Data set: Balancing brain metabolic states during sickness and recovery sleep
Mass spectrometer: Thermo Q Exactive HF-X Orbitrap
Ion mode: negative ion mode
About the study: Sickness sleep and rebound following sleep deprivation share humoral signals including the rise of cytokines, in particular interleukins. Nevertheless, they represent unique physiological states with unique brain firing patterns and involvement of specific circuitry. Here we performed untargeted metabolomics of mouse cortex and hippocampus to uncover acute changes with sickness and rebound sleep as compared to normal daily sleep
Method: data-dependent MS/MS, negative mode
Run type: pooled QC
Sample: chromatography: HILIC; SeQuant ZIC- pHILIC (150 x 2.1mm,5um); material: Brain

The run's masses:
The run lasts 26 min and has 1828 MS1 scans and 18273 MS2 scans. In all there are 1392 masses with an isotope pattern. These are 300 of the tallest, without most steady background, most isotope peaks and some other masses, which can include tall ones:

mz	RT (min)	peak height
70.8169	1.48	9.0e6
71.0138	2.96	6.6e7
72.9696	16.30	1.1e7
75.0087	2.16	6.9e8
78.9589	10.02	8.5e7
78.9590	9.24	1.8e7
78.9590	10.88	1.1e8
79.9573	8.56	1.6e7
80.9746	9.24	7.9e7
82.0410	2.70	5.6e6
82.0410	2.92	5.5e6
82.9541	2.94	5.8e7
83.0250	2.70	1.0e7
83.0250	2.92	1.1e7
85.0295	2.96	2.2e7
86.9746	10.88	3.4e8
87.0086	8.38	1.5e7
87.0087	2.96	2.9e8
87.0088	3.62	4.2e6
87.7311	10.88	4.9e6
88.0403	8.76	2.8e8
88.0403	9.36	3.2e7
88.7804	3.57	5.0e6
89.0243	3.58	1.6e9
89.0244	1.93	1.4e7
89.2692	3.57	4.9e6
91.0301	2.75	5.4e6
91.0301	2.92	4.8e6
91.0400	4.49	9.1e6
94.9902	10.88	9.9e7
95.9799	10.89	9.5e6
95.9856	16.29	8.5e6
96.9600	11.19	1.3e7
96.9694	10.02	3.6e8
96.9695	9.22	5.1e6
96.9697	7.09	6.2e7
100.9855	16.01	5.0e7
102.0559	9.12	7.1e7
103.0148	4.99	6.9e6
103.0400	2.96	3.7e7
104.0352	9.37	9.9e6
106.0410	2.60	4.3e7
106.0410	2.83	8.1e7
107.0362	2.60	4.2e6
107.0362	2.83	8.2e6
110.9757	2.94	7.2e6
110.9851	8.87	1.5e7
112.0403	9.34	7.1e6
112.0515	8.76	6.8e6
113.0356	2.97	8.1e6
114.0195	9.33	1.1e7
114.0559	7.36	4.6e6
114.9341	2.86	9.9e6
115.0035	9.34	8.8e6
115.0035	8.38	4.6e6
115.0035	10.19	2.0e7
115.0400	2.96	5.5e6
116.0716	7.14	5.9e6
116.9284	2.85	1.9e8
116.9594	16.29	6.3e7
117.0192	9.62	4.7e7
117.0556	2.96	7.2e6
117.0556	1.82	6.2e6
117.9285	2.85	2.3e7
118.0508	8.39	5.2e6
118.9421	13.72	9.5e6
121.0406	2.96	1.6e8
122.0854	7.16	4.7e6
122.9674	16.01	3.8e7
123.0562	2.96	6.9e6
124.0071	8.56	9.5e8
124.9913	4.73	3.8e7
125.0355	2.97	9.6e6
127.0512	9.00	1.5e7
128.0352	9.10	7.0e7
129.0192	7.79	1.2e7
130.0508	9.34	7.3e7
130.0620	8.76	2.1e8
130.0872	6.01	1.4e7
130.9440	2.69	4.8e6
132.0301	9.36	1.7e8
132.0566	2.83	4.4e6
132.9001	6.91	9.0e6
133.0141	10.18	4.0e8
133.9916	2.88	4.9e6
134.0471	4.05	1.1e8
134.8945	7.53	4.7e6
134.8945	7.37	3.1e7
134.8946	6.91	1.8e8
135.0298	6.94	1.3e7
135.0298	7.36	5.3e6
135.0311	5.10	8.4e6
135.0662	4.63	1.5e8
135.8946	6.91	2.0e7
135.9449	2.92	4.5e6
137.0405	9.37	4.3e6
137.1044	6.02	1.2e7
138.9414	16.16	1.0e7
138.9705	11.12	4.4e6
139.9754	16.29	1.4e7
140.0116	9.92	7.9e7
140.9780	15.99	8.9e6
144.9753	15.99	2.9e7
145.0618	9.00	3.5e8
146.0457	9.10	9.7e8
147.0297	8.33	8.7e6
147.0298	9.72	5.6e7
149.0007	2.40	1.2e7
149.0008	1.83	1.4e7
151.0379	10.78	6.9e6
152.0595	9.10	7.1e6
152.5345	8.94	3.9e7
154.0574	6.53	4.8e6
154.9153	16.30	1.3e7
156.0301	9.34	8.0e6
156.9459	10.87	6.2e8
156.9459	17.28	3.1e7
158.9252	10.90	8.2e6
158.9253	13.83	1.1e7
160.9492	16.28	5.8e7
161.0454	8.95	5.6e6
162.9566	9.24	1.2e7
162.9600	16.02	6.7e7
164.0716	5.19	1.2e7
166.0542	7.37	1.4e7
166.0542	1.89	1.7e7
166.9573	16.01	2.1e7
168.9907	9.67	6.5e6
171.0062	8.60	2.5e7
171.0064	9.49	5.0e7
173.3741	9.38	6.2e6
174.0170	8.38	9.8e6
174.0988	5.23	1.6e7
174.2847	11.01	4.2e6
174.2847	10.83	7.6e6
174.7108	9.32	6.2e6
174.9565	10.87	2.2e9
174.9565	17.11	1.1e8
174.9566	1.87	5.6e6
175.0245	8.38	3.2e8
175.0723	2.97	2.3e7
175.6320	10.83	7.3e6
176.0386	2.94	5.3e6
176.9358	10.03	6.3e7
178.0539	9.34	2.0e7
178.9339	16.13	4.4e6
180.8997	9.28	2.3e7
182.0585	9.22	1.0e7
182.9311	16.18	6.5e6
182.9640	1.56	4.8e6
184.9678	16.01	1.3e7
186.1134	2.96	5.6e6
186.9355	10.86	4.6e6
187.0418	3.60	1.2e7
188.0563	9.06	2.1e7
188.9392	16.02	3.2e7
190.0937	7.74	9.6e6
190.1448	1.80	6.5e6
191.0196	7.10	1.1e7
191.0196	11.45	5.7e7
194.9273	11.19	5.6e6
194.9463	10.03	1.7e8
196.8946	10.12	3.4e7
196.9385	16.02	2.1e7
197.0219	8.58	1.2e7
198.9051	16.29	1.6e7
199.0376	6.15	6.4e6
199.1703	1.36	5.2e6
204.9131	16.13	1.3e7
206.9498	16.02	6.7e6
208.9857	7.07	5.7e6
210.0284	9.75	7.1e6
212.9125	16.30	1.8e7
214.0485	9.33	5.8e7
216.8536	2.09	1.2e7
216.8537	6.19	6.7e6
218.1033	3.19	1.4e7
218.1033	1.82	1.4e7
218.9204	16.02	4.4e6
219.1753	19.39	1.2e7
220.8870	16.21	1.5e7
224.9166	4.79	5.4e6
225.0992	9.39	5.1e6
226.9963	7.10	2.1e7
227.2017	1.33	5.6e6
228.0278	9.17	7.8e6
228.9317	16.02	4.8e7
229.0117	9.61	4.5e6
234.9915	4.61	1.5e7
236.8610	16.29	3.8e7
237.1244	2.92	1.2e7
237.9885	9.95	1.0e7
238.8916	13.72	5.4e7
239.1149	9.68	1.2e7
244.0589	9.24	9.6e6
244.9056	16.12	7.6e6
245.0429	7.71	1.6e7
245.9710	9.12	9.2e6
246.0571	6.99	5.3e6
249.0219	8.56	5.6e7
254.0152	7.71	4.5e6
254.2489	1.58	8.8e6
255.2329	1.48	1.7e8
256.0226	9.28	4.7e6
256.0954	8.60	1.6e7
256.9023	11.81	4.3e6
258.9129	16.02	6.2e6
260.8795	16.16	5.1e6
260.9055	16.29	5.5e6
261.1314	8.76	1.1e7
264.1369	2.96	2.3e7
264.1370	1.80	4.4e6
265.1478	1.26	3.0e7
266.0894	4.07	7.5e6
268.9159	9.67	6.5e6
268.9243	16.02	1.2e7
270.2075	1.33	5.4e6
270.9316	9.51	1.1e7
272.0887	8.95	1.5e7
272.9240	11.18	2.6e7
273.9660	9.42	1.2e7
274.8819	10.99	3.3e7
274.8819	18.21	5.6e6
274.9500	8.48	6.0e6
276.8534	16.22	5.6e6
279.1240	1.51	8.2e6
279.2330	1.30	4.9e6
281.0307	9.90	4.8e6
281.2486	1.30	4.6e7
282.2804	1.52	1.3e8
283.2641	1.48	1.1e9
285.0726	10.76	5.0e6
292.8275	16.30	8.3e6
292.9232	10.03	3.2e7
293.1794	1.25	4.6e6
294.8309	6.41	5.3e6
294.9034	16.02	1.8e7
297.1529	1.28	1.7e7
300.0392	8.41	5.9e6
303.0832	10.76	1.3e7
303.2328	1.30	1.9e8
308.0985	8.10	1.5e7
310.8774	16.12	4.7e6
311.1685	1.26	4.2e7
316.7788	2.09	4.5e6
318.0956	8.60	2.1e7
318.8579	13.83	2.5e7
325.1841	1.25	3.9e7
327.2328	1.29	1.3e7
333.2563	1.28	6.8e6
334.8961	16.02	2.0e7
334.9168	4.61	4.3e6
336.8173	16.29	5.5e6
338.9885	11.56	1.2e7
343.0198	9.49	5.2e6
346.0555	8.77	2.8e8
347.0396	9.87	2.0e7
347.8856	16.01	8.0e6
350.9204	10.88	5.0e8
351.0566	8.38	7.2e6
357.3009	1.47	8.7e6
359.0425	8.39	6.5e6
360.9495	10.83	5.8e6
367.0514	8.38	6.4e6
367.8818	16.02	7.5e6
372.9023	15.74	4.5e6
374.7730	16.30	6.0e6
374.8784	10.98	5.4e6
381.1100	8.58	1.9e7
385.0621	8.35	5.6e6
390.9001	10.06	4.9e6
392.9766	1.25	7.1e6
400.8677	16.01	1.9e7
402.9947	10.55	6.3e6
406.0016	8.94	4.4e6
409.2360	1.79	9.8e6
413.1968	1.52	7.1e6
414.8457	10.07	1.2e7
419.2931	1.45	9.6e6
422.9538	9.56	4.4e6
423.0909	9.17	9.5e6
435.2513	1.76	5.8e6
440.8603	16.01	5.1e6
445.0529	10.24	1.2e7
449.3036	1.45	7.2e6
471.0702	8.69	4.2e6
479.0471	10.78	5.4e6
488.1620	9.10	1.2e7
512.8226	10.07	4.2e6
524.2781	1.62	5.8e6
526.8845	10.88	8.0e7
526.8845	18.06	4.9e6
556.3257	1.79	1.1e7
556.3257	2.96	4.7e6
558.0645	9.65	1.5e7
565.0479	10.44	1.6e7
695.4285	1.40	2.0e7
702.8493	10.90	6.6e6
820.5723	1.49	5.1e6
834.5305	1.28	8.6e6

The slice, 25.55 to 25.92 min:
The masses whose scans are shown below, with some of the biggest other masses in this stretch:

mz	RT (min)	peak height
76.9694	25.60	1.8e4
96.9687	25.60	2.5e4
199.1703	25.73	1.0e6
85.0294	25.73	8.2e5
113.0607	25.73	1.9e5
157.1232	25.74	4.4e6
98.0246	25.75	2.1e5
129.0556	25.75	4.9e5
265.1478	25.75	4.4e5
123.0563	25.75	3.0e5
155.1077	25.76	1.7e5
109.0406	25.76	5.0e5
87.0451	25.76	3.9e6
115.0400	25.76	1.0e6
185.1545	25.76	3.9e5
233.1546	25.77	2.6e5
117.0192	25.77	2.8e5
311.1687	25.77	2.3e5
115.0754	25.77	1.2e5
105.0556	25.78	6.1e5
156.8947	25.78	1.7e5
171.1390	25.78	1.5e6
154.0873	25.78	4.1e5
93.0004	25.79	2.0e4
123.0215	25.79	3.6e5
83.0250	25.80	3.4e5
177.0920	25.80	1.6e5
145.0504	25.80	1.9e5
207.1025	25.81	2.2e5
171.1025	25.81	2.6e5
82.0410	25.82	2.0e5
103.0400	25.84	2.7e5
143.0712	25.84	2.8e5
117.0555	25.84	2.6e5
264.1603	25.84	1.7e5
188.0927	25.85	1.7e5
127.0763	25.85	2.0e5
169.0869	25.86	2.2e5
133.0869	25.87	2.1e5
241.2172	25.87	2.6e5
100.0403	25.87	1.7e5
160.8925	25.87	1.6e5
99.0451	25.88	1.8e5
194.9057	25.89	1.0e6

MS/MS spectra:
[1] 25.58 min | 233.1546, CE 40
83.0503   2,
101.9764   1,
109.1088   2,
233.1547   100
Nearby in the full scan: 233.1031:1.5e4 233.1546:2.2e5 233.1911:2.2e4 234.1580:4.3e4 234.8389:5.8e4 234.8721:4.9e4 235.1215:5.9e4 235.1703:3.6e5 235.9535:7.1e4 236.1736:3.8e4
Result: Ion formula C15H21O2-; adduct and structure open.

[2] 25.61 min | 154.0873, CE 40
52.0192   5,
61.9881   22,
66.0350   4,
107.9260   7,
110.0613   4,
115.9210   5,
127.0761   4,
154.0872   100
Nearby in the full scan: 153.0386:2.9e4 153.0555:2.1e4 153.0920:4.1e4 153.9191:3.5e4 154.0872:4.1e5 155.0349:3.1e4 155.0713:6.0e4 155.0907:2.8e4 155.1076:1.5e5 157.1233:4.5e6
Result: Tentative composition C8H12NO2-.

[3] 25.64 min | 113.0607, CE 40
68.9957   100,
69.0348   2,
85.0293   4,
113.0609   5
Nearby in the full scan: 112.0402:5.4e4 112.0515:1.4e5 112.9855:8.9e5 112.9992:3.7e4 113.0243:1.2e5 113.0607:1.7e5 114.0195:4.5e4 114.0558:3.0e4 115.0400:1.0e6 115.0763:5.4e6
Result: Ion C6H9O2-, likely [M-H]- of C6H10O2; structure open. Some main peaks are unassigned, so the spectrum may be mixed. The spectrum may be mixed.

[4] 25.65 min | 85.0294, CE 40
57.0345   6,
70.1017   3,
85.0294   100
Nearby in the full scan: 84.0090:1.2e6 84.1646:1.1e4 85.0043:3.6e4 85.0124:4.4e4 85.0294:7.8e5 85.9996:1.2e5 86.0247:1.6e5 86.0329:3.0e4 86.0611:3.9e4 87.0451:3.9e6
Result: Ion formula C4H5O2-; adduct and structure open. May be an in-source fragment. (p = 0.97).
Assigned peaks:
85.0294 = C4H5O2- precursor
57.0345 = C3H5O- loss of CO

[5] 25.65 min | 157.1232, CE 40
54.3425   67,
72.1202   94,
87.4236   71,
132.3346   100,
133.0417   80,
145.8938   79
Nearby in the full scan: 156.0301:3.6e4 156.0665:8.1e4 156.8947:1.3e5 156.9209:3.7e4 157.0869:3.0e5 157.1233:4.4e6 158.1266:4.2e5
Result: Ion formula C9H17O2-; adduct and structure open. A better scan would help confirm this. Some main peaks are unassigned, so the spectrum may be mixed.

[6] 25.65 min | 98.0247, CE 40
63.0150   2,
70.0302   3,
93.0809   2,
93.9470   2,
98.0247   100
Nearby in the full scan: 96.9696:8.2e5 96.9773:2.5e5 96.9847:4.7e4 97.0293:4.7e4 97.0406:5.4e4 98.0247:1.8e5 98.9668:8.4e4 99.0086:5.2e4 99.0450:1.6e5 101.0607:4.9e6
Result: Ion C4H4NO2-, likely [M-H]- of C4H5NO2; structure open.

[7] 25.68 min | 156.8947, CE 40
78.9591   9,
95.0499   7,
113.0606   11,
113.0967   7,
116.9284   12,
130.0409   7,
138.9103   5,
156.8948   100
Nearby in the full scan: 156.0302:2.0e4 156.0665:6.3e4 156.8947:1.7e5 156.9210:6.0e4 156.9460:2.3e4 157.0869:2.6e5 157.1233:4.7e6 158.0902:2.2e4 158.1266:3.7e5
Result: Likely inorganic or metal-containing ion. (p = 0.80) The spectrum may be mixed.

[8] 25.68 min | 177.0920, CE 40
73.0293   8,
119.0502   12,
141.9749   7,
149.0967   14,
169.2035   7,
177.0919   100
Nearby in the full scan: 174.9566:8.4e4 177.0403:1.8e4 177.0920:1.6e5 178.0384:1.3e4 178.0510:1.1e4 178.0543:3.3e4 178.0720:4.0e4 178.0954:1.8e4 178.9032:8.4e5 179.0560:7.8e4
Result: Ion C11H13O2-, likely [M-H]- of C11H14O2; structure open. (p = 0.84).
Assigned peaks:
177.0919 = C11H13O2- precursor
149.0967 = C10H13O- loss of CO
119.0502 = C8H7O- loss of C3H6O
73.0293 = C3H5O2- loss of C8H8
Chance of each structure for C11H14O2 [M-H]-:
2-butan-2-yl-6-hydroxybenzaldehyde, CCC(C)c1cccc(O)c1C=O: 0.09
2-butan-2-yl-3-hydroxybenzaldehyde, CCC(C)c1c(O)cccc1C=O: 0.03
none of these: 0.88

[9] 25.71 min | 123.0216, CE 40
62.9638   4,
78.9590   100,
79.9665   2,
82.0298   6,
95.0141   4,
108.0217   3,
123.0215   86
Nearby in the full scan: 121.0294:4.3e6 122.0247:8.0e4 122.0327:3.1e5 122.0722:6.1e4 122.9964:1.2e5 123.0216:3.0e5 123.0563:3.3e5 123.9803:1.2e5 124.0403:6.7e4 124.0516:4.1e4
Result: Ion C3H8O3P-, likely [M-H]- of C3H9O3P; structure open. (p = 0.97). Likely class: Organic phosphonic acids and derivatives.
Assigned peaks:
123.0215 = C3H8O3P- precursor
78.9590 = O3P- loss of C3H8
Chance of each structure for C3H9O3P [M-H]-:
propylphosphonic acid, CCCP(=O)(O)O: 0.28
propan-2-ylphosphonic acid, CC(C)P(=O)(O)O: 0.09
none of these: 0.63

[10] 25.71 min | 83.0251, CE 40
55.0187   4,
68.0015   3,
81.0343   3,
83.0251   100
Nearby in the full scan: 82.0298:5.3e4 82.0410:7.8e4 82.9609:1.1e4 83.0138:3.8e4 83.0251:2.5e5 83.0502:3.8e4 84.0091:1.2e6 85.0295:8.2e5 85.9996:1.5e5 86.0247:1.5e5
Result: Ion C3H3N2O-, likely [M-H]- of C3H4N2O; structure open.

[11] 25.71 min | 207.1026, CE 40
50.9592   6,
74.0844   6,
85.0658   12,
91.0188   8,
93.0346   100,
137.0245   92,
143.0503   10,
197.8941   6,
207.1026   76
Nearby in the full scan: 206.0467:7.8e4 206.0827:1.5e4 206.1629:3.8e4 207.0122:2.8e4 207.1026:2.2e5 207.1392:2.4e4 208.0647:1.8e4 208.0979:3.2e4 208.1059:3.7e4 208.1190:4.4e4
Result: Ion C12H15O3-, likely [M-H]- of C12H16O3; structure open. (p = 1.00). Likely class: Benzene and substituted derivatives.
Assigned peaks:
207.1026 = C12H15O3- precursor
143.0503 = C10H7O-
137.0245 = C7H5O3- loss of C5H10
93.0346 = C6H5O- loss of C6H10O2
85.0658 = C5H9O- loss of C7H6O2
Chance of each structure for C12H16O3 [M-H]-:
Isoamyl salicylate, CC(C)CCOC(=O)c1ccccc1O: 0.36
Amyl salicylate, CCCCCOC(=O)c1ccccc1O: 0.21
2-methylbutyl 2-hydroxybenzoate, CCC(C)COC(=O)c1ccccc1O: 0.04
none of these: 0.39

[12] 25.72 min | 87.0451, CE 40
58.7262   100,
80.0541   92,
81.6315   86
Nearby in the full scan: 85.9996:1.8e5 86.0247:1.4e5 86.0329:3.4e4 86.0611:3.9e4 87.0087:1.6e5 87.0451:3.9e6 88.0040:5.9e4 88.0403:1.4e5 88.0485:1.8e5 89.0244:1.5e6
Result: Ion formula C4H7O2-; adduct and structure open. This ion alone may not settle the call. Some main peaks are unassigned, so the spectrum may be mixed.

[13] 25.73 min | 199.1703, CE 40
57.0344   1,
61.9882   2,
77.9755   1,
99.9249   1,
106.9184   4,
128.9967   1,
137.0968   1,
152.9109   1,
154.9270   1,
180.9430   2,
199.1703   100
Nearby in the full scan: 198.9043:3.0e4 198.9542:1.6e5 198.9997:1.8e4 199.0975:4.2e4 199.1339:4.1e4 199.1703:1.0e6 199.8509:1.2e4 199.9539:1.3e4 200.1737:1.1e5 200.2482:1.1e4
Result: Ion formula C12H23O2-; adduct and structure open.

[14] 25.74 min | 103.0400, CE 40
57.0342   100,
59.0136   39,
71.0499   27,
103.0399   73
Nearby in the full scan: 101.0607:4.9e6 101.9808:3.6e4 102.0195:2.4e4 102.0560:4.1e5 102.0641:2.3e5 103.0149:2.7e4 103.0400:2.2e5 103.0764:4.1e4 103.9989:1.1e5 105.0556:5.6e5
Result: Ion formula C4H7O3-; adduct and structure open. (p = 1.00).
Assigned peaks:
103.0399 = C4H7O3- precursor
59.0136 = C2H3O2- loss of C2H4O
57.0342 = C3H5O- loss of CH2O2

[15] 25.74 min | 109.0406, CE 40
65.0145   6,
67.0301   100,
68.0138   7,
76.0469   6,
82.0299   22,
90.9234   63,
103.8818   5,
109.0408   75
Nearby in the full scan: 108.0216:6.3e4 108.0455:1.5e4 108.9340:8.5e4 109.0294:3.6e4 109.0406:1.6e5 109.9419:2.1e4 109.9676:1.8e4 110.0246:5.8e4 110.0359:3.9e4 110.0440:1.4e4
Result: Ion C5H5N2O-, likely [M-H]- of C5H6N2O; structure open. (p = 0.99).
Assigned peaks:
109.0408 = C5H5N2O- precursor
82.0299 = C4H4NO- loss of HCN
68.0138 = C3H2NO- loss of C2H3N
67.0301 = C3H3N2- loss of C2H2O
65.0145 = C3HN2- loss of C2H4O

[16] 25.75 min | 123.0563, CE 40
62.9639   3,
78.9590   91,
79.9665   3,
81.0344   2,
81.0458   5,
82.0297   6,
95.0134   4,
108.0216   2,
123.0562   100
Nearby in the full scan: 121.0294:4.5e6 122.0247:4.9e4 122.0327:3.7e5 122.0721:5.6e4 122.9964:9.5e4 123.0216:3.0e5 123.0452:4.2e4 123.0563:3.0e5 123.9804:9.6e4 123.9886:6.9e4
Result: Ion C6H7N2O-, likely [M-H]- of C6H8N2O; structure open. The spectrum may be mixed.

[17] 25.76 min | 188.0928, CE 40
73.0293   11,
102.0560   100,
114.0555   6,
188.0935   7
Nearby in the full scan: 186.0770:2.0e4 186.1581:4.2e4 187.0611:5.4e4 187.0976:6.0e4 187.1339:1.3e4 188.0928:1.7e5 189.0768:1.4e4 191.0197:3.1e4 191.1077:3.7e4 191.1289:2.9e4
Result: Ion C8H14NO4-, likely [M-H]- of C8H15NO4; structure open. (p = 1.00). Likely class: Carboxylic acids and derivatives.
Assigned peaks:
188.0935 = C8H14NO4- precursor
114.0555 = C5H8NO2- loss of C3H6O2
102.0560 = C4H8NO2- loss of C4H6O2
73.0293 = C3H5O2- loss of C5H9NO2
Chance of each structure for C8H15NO4 [M-H]-:
3-(2-carboxypropylamino)-2-methylpropanoic acid, CC(CNCC(C)C(=O)O)C(=O)O: 0.29
methyl 3-[(3-methoxy-3-oxopropyl)amino]propanoate, COC(=O)CCNCCC(=O)OC: 0.05
none of these: 0.66

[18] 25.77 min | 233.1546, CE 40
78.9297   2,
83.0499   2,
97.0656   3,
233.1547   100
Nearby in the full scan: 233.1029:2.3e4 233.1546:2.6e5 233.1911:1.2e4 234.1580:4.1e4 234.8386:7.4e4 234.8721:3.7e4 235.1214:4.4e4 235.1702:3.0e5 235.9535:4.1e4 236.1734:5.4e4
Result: Ion formula C15H21O2-; adduct and structure open. (p = 1.00).
Assigned peaks:
233.1547 = C15H21O2- precursor
97.0656 = C6H9O- loss of C9H12O
83.0499 = C5H7O- loss of C10H14O
Chance of each structure for C15H24O3 [M-H-H2O]-:
Bisacurone, CC(C)=CC(=O)CC(C)C1C=CC(C)(O)C(O)C1: 0.10
none of these: 0.90

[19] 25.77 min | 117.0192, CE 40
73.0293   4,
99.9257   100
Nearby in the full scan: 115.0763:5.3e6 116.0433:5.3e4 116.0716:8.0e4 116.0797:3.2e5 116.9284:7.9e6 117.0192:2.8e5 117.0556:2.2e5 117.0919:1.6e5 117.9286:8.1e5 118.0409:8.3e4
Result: Ion formula C4H5O4-; adduct and structure open. The spectrum may be mixed.

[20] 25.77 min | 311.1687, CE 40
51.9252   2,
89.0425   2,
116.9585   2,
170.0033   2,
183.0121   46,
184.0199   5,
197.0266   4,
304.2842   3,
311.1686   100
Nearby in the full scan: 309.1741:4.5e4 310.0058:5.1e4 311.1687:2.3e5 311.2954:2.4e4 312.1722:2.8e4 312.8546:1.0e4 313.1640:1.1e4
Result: Ion C17H27O3S-, likely [M-H]- of C17H28O3S; structure open. (p = 0.98). Likely class: Benzene and substituted derivatives.
Assigned peaks:
311.1686 = C17H27O3S- precursor
197.0266 = C9H9O3S- loss of C8H18
184.0199 = C8H8O3S-•
183.0121 = C8H7O3S- loss of C9H20
89.0425 = C4H9S-
Chance of each structure for C17H28O3S [M-H]-:
4-undecan-3-ylbenzenesulfonic acid, CCCCCCCCC(CC)c1ccc(S(=O)(=O)O)cc1: 0.13
4-undecan-6-ylbenzenesulfonic acid, CCCCCC(CCCCC)c1ccc(S(=O)(=O)O)cc1: 0.11
C11-LAS, CCCCCCC(CCCC)c1ccc(S(=O)(=O)O)cc1: 0.07
4-undecan-2-ylbenzenesulfonic acid, CCCCCCCCCC(C)c1ccc(S(=O)(=O)O)cc1: 0.07
none of these: 0.62

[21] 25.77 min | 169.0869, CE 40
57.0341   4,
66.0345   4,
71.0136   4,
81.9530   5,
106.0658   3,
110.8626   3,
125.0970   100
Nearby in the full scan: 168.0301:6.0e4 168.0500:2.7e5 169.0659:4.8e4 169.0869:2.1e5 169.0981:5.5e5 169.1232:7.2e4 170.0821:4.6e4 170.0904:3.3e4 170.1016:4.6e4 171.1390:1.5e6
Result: Ion C9H13O3-, likely [M-H]- of C9H14O3; structure open. A better scan would help confirm this. (p = 0.90) The spectrum may be mixed.
Assigned peaks:
125.0970 = C8H13O- loss of CO2
Chance of each structure for C9H14O3 [M-H]-:
CC(=O)C1CC(C(=O)O)C1(C)C: 0.13
2,2-dimethyl-4-oxocyclohexane-1-carboxylic acid, CC1(C)CC(=O)CCC1C(=O)O: 0.07
3,3-dimethyl-4-oxocyclohexane-1-carboxylic acid, CC1(C)CC(C(=O)O)CCC1=O: 0.04
2,2-dimethyl-5-oxocyclohexane-1-carboxylic acid, CC1(C)CCC(=O)CC1C(=O)O: 0.04
1-methyl-2-oxabicyclo[2.2.2]octane-3-carboxylic acid, CC12CCC(CC1)C(C(=O)O)O2: 0.03
none of these: 0.69

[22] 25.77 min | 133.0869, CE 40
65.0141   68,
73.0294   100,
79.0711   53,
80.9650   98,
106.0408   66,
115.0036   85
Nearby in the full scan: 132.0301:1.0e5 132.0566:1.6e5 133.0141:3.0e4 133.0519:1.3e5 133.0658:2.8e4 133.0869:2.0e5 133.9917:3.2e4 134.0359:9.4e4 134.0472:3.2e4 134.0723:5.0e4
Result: Tentative composition C6H13O3-. The spectrum may be mixed.

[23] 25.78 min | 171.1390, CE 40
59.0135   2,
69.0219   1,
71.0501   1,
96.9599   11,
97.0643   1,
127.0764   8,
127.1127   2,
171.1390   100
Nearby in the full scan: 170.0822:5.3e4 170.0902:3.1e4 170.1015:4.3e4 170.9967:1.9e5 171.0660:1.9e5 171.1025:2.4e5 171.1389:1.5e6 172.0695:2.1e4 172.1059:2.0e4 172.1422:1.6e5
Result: Ion C10H19O2-, likely [M-H]- of C10H20O2; structure open. (p = 0.99).
Assigned peaks:
171.1390 = C10H19O2- precursor
127.1127 = C8H15O- loss of C2H4O
127.0764 = C7H11O2- loss of C3H8
71.0501 = C4H7O- loss of C6H12O
59.0135 = C2H3O2- loss of C8H16

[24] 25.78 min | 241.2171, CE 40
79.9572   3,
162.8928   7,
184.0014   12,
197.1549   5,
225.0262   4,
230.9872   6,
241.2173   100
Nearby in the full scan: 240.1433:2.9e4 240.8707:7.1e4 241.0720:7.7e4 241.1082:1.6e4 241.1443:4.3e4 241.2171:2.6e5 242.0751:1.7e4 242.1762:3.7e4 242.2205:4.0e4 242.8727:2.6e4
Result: Ion C15H29O2-, likely [M-H]- of C15H30O2; structure open.

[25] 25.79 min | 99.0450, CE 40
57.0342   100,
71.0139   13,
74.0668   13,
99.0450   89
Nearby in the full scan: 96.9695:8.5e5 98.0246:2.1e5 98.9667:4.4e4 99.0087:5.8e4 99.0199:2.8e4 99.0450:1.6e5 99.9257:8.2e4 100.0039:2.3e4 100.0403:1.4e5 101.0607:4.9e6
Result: Ion C5H7O2-, likely [M-H]- of C5H8O2; structure open. (p = 0.94).
Assigned peaks:
99.0450 = C5H7O2- precursor
71.0139 = C3H3O2- loss of C2H4
57.0342 = C3H5O- loss of C2H2O
Chance of each structure for C5H8O2 [M-H]-:
Acetylacetone, CC(=O)CC(C)=O: 0.17
none of these: 0.83

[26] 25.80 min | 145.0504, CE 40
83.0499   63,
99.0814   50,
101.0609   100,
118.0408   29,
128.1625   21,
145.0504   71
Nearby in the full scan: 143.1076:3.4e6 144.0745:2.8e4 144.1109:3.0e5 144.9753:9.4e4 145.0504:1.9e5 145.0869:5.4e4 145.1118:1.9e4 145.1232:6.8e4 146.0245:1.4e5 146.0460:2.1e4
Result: Ion formula C6H9O4-; adduct and structure open. (p = 1.00). Likely class: Fatty Acyls.
Assigned peaks:
145.0504 = C6H9O4- precursor
101.0609 = C5H9O2- loss of CO2
83.0499 = C5H7O- loss of CH2O3

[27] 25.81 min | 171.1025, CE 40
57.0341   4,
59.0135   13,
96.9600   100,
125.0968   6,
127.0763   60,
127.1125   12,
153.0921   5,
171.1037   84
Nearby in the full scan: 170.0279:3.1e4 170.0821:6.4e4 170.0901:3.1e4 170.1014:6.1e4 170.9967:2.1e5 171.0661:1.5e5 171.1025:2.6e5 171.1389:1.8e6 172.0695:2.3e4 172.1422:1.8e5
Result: Tentative composition C9H15O3-. The spectrum may be mixed.

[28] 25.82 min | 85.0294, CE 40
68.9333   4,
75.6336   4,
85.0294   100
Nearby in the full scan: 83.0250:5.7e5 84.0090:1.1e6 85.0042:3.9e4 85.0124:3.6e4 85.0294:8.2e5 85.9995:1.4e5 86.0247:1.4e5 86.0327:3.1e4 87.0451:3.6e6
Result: Ion formula C4H5O2-; adduct and structure open. A better scan would help confirm this.

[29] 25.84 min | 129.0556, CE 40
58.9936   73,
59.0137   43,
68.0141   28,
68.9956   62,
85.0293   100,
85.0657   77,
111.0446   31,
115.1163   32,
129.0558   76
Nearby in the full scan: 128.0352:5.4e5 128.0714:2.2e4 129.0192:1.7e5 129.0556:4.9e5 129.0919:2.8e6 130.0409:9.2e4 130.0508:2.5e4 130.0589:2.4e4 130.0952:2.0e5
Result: Tentative composition C6H9O3-. (p = 0.77) The spectrum may be mixed.
Assigned peaks:
129.0558 = C6H9O3- precursor
111.0446 = C6H7O2- loss of H2O
85.0657 = C5H9O- loss of CO2
85.0293 = C4H5O2- loss of C2H4O
59.0137 = C2H3O2- loss of C4H6O

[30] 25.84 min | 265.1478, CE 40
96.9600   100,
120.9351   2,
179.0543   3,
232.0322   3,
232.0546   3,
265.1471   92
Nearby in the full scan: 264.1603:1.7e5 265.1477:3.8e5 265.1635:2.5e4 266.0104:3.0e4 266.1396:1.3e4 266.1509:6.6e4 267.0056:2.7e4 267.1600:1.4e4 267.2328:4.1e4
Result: Ion C12H25O4S-, likely [M-H]- of C12H26O4S; structure open. (p = 0.89). Likely class: Organic sulfuric acids and derivatives.
Assigned peaks:
265.1471 = C12H25O4S- precursor
96.9600 = HO4S- loss of C12H24

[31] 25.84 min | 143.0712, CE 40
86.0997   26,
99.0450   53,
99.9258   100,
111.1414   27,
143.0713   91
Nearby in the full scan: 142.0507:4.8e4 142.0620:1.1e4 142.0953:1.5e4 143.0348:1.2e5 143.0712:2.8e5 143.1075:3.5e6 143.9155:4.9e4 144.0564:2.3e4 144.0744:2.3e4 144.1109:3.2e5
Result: Ion formula C7H11O3-; adduct and structure open. The spectrum may be mixed.

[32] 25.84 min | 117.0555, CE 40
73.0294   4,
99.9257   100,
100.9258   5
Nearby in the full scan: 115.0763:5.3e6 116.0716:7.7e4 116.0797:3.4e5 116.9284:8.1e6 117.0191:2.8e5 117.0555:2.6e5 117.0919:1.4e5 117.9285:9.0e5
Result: Ion formula C5H9O3-; adduct and structure open. This ion alone may not settle the call. The spectrum may be mixed.

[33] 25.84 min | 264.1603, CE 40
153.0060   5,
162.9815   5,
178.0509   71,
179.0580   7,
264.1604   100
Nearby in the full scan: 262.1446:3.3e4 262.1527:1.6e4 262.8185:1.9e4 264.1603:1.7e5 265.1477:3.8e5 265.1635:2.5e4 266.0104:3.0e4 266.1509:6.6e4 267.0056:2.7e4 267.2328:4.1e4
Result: Ion C15H22NO3-, likely [M-H]- of C15H23NO3; structure open. (p = 0.98).
Assigned peaks:
264.1604 = C15H22NO3- precursor
178.0509 = C9H8NO3- loss of C6H14

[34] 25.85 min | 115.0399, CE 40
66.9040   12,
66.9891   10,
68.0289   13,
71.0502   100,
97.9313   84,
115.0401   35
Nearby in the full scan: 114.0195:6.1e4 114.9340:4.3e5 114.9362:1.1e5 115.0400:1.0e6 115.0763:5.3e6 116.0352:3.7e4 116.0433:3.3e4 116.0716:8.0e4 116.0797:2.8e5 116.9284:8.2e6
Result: Ion C5H7O3-, likely [M-H]- of C5H8O3; structure open. The spectrum may be mixed.

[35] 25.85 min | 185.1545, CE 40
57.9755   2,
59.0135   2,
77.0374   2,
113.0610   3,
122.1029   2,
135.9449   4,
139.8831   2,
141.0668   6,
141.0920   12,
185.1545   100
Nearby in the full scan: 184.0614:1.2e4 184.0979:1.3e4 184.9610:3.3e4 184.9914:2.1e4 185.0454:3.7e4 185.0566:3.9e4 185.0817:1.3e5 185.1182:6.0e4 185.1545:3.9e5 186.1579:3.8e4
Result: Ion C11H21O2-, likely [M-H]- of C11H22O2; structure open.

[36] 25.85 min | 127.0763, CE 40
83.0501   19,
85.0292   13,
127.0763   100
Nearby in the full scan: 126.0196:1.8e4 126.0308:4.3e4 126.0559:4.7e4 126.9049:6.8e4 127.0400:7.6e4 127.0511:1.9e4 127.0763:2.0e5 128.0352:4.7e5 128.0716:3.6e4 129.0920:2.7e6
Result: Ion C7H11O2-, likely [M-H]- of C7H12O2; structure open. (p = 0.98).
Assigned peaks:
127.0763 = C7H11O2- precursor
85.0292 = C4H5O2- loss of C3H6
83.0501 = C5H7O- loss of C2H4O

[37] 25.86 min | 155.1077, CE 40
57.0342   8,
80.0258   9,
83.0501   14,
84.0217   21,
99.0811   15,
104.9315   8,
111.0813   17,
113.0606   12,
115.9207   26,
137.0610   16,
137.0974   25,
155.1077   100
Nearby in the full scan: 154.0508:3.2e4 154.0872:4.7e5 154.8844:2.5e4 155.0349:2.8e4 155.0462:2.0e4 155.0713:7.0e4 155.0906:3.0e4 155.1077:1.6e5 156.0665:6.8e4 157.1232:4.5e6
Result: Ion C9H15O2-, likely [M-H]- of C9H16O2; structure open. (p = 0.97) The spectrum may be mixed.
Assigned peaks:
155.1077 = C9H15O2- precursor
137.0974 = C9H13O- loss of H2O
113.0606 = C6H9O2- loss of C3H6
111.0813 = C7H11O- loss of C2H4O
99.0811 = C6H11O- loss of C3H4O
83.0501 = C5H7O- loss of C4H8O
80.0258 = C5H4O-•
57.0342 = C3H5O- loss of C6H10O
Chance of each structure for C9H16O2 [M-H]-:
4-Hydroxynonenal, CCCCCC(O)C=CC=O: 0.26
none of these: 0.74

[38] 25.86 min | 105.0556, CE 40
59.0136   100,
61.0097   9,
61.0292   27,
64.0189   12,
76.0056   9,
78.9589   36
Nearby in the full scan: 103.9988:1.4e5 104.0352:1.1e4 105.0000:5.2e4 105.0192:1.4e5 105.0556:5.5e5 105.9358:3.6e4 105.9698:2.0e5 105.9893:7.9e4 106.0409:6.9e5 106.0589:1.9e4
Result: [M-H]- of C4H10O3; a weak lead is Diethylene glycol, OCCOCCO or something close to it. (p = 0.51). Likely class: Organooxygen compounds.
Assigned peaks:
61.0292 = C2H5O2- loss of C2H4O
59.0136 = C2H3O2- loss of C2H6O
Chance of each structure for C4H10O3 [M-H]-:
Diethylene glycol, OCCOCCO: 0.46
none of these: 0.54

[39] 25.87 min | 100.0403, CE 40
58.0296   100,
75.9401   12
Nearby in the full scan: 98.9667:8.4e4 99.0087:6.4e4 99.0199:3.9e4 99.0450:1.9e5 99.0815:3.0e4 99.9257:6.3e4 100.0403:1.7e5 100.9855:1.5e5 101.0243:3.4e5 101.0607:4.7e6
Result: Ion C4H6NO2-, likely [M-H]- of C4H7NO2; structure open. A better scan would help confirm this. (p = 0.83).
Assigned peaks:
58.0296 = C2H4NO- loss of C2H2O
Chance of each structure for C4H7NO2 [M-H]-:
Diacetamide, CC(=O)NC(C)=O: 0.31
none of these: 0.69

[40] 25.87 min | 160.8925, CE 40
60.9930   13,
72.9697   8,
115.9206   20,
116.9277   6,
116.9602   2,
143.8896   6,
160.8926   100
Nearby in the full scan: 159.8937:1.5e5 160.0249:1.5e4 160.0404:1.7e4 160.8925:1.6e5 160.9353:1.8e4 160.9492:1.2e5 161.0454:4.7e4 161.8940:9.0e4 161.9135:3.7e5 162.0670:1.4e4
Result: Likely inorganic or metal-containing ion. (p = 0.80) The spectrum may be mixed.

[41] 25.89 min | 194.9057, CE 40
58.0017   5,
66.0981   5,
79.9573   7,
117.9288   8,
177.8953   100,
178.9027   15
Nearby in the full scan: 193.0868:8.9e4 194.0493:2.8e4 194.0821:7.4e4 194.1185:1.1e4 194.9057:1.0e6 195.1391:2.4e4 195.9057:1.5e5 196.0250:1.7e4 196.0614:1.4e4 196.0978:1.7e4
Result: Likely inorganic or metal-containing ion. (p = 0.80)

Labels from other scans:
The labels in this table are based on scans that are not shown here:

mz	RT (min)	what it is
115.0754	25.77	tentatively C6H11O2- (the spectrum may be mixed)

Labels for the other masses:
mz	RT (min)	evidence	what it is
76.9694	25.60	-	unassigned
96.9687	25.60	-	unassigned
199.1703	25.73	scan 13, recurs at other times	probably C12H23O2- (perhaps background, or a peak's tail)
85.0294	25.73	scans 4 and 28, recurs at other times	probably C4H5O2- (perhaps background, or a peak's tail)
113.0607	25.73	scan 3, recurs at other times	probably C6H10O2 [M-H]- (the spectrum may be mixed) (perhaps background, or a peak's tail)
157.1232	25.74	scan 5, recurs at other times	probably C9H17O2- (the spectrum may be mixed) (perhaps background, or a peak's tail)
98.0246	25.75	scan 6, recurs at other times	probably C4H5NO2 [M-H]- (perhaps background, or a peak's tail)
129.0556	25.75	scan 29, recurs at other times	tentatively C6H9O3- (the spectrum may be mixed) (perhaps background, or a peak's tail)
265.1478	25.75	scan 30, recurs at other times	probably C12H26O4S [M-H]- (perhaps background, or a peak's tail)
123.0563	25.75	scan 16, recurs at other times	probably C6H8N2O [M-H]- (the spectrum may be mixed) (perhaps background, or a peak's tail)
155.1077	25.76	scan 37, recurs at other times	probably C9H16O2 [M-H]- (the spectrum may be mixed) (perhaps background, or a peak's tail)
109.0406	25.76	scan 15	probably C5H6N2O [M-H]-
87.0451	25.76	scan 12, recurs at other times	probably C4H7O2- (the spectrum may be mixed) (perhaps background, or a peak's tail)
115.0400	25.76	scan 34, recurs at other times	probably C5H8O3 [M-H]- (the spectrum may be mixed) (perhaps background, or a peak's tail)
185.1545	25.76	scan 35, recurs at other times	probably C11H22O2 [M-H]- (perhaps background, or a peak's tail)
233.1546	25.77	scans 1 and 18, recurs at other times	probably C15H21O2- (perhaps background, or a peak's tail)
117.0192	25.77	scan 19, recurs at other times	probably C4H5O4- (the spectrum may be mixed) (perhaps background, or a peak's tail)
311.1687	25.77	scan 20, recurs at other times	probably C17H28O3S [M-H]- (perhaps background, or a peak's tail)
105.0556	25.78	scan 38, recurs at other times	tentatively Diethylene glycol or an isomer, C4H10O3 [M-H]-, usually a lab contaminant (perhaps background, or a peak's tail)
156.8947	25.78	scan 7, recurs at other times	probably an inorganic or metal-containing ion (perhaps background, or a peak's tail)
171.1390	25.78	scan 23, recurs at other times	probably C10H20O2 [M-H]- (perhaps background, or a peak's tail)
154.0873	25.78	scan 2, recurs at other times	tentatively C8H12NO2- (perhaps background, or a peak's tail)
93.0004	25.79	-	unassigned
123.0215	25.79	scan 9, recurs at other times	probably C3H9O3P [M-H]- (perhaps background, or a peak's tail)
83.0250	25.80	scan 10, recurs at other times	probably C3H4N2O [M-H]- (perhaps background, or a peak's tail)
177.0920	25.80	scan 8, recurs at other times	probably C11H14O2 [M-H]- (perhaps background, or a peak's tail)
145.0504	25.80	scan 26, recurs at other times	C6H9O4- (perhaps background, or a peak's tail)
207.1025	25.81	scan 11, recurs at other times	probably C12H16O3 [M-H]- (perhaps background, or a peak's tail)
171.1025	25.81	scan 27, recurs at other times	tentatively C9H15O3- (the spectrum may be mixed) (perhaps background, or a peak's tail)
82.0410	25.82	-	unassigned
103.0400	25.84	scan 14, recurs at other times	C4H7O3- (perhaps background, or a peak's tail)
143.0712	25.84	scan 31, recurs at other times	probably C7H11O3- (the spectrum may be mixed) (perhaps background, or a peak's tail)
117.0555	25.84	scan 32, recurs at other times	probably C5H9O3- (the spectrum may be mixed) (perhaps background, or a peak's tail)
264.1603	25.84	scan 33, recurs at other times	probably C15H23NO3 [M-H]- (perhaps background, or a peak's tail)
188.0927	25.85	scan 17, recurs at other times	probably C8H15NO4 [M-H]- (perhaps background, or a peak's tail)
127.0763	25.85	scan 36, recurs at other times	probably C7H12O2 [M-H]- (perhaps background, or a peak's tail)
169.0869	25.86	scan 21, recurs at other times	probably C9H14O3 [M-H]- (the spectrum may be mixed) (perhaps background, or a peak's tail)
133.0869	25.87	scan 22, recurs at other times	tentatively C6H13O3- (the spectrum may be mixed) (perhaps background, or a peak's tail)
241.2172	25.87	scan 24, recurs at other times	probably C15H30O2 [M-H]- (perhaps background, or a peak's tail)
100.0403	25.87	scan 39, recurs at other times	probably C4H7NO2 [M-H]- (perhaps background, or a peak's tail)
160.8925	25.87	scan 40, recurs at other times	probably an inorganic or metal-containing ion (perhaps background, or a peak's tail)
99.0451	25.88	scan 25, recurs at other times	probably C5H8O2 [M-H]- (perhaps background, or a peak's tail)
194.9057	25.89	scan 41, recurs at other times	probably an inorganic or metal-containing ion (perhaps background, or a peak's tail)